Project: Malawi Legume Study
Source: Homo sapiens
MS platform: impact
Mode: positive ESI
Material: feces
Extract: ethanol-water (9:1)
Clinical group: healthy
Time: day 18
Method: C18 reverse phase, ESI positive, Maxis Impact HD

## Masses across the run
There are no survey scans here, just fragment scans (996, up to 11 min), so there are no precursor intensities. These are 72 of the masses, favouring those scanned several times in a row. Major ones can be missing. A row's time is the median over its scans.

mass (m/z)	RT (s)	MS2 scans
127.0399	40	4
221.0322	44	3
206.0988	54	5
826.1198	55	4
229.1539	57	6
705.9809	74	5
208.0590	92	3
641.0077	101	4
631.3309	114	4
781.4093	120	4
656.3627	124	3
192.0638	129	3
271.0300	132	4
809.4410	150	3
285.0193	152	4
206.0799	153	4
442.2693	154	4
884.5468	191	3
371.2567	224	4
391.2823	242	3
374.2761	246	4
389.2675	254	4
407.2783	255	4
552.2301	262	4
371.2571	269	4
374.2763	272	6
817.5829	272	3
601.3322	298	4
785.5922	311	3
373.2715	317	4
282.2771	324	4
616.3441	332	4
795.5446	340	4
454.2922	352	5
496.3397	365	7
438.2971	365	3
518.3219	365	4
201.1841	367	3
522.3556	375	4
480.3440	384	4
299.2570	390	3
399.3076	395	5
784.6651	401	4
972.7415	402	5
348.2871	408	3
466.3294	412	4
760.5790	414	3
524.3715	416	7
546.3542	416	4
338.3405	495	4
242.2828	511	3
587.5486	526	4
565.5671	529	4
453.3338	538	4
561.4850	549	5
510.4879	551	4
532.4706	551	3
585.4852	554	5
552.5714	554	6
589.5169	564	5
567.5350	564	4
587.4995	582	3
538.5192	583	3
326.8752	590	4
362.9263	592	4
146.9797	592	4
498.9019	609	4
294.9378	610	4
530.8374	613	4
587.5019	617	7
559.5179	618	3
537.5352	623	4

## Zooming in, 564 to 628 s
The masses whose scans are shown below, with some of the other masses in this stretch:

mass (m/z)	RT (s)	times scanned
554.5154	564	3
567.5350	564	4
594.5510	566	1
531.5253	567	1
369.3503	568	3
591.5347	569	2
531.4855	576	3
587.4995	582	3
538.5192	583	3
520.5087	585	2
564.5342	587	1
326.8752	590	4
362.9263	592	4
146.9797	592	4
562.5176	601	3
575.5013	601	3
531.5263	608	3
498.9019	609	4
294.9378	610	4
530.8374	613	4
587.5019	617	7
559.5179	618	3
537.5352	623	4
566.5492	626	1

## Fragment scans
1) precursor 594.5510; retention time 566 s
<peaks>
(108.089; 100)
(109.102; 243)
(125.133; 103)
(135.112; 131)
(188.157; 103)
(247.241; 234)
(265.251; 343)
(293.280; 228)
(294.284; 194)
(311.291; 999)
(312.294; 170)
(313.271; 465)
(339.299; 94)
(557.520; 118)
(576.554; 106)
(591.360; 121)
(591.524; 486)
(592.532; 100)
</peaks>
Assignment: Fragments with one fitting formula: 125.133 C9H17+, 109.102 C8H13+.

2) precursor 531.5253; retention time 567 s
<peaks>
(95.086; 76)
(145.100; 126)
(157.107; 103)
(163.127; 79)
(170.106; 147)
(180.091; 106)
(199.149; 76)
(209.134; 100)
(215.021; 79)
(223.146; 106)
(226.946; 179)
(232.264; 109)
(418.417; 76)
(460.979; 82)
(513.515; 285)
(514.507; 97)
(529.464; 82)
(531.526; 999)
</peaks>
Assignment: Precursor loses H2O to 513.515.

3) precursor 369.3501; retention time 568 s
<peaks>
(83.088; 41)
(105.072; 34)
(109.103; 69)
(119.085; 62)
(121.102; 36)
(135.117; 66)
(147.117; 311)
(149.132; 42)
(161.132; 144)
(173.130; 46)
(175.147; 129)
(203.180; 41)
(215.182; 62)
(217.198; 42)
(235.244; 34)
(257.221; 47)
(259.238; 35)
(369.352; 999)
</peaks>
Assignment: Ion formula C27H45+; adduct and structure open. Class: Steroids and steroid derivatives.
Annotated peaks:
- 369.352 = C27H45+ precursor
- 235.244 = C17H31+
- 215.182 = C16H23+
- 203.180 = C15H23+
- 175.147 = C13H19+
- 161.132 = C12H17+
- 149.132 = C11H17+
- 147.117 = C11H15+
- 135.117 = C10H15+
- 121.102 = C9H13+
- 119.085 = C9H11+
- 109.103 = C8H13+

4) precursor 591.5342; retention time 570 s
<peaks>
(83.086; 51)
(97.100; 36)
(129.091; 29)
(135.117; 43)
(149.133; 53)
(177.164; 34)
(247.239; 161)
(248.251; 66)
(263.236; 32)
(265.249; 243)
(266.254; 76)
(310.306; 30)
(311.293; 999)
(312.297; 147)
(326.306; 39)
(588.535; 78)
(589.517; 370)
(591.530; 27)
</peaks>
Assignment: Ion formula C38H71O4+; adduct and structure open. Class: Fatty Acyls.
Annotated peaks:
- 591.530 = C38H71O4+ precursor
- 311.293 = C20H39O2+
- 247.239 = C18H31+
- 149.133 = C11H17+
- 135.117 = C10H15+
- 83.086 = C6H11+

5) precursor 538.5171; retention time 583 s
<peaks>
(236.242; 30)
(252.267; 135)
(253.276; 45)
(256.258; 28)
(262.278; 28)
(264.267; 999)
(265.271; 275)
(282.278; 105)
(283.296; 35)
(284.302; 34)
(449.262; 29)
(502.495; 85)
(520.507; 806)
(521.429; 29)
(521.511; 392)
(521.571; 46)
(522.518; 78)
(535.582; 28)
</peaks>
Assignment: Fragments are those of a ceramide. Mass fits Cer 18:1;O2/16:0, C34H67NO3, as [M+H]+.
Annotated peaks:
- 520.507 = C34H66NO2+ (H2O lost)
- 502.495 = C34H64NO+ (2 H2O lost)
- 282.278 = C18H36NO+
- 264.267 = C18H34N+
- 252.267 = C17H34N+

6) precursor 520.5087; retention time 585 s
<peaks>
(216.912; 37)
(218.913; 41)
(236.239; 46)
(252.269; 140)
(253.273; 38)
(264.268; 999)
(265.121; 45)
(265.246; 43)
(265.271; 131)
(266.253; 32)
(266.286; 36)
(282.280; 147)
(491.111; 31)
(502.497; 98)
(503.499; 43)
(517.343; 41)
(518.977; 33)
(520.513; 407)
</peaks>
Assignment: Comes out with scan 5, and together they fit one molecule, C34H67NO3, as [M+H]+ there and [M+H-H2O]+ here. So this ion is probably C34H66NO2+.
Annotated peaks:
- 520.513 = C34H66NO2+ precursor
- 502.497 = C34H64NO+ (H2O lost)
- 282.280 = C18H36NO+
- 264.268 = C18H34N+
- 252.269 = C17H34N+
- 236.239 = C16H30N+

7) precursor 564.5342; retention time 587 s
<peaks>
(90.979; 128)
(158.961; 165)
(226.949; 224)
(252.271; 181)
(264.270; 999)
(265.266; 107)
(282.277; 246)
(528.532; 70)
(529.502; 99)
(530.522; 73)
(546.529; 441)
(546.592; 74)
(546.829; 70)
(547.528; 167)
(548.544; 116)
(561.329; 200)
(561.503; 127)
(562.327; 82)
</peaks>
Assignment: Lipid: Cer 18:1;O2/18:1 (C36H69NO3, [M+H]+).
Annotated peaks:
- 546.529 = C36H68NO2+ (H2O lost)
- 529.502 = C36H65O2+ (H2O + NH3 lost)
- 282.277 = C18H36NO+
- 264.270 = C18H34N+
- 252.271 = C17H34N+

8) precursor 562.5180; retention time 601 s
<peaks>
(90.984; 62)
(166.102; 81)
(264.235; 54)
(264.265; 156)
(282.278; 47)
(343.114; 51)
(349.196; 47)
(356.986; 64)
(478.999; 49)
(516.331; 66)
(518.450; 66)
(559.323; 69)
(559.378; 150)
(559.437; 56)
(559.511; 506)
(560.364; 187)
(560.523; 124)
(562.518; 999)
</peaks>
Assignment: ceramide; Cer 18:1;O2/18:2; C36H67NO3; [M+H]+.
Annotated peaks:
- 562.518 = C36H68NO3+ precursor
- 282.278 = C18H36NO+
- 264.235 = C17H30NO+

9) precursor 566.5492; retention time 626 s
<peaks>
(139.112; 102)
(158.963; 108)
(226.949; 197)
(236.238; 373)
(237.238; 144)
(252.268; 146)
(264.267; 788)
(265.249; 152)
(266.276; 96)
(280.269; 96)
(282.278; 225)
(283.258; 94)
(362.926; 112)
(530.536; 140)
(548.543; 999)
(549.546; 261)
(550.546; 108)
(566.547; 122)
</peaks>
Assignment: Cer 36:1;O2, C36H71NO3, [M+H]+; ceramide by its class-specific fragments. Only the total of carbons and double bonds is known.
Annotated peaks:
- 566.547 = C36H72NO3+ precursor
- 548.543 = C36H70NO2+ (H2O lost)
- 282.278 = C18H36NO+
- 264.267 = C18H34N+
- 252.268 = C17H34N+
- 236.238 = C16H30N+
- 139.112 = C9H15O+

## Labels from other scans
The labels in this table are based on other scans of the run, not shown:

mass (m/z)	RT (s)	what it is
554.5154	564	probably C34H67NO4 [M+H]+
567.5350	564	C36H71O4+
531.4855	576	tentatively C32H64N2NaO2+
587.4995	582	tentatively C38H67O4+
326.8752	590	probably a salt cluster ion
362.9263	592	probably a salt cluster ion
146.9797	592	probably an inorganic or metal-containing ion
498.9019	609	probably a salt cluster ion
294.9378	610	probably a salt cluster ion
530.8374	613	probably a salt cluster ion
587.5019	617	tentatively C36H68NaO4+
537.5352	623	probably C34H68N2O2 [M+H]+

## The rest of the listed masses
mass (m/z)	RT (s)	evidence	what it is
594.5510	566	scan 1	unknown
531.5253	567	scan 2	unknown
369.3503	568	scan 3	C27H45+
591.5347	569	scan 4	C38H71O4+
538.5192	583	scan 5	Cer 18:1;O2/16:0, C34H67NO3 [M+H]+
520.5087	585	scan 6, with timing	probably [M+H-H2O]+ of the molecule that gives 538.5192 (Cer 18:1;O2/16:0)
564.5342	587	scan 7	Cer 18:1;O2/18:1, C36H69NO3 [M+H]+
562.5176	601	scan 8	Cer 18:1;O2/18:2, C36H67NO3 [M+H]+
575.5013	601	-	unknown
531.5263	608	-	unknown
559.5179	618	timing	probably [M+Na]+ of the molecule that gives 537.5352 (C34H68N2O2)
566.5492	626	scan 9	Cer 36:1;O2, C36H71NO3 [M+H]+

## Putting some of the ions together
- At 583 s, 2 masses probably come from one molecule, Cer 18:1;O2/16:0 (C34H67NO3): 538.5192 [M+H]+ and 520.5087 [M+H-H2O]+.
- At 623 s, 2 masses probably come from one molecule, C34H68N2O2: 537.5352 [M+H]+ and 559.5179 [M+Na]+.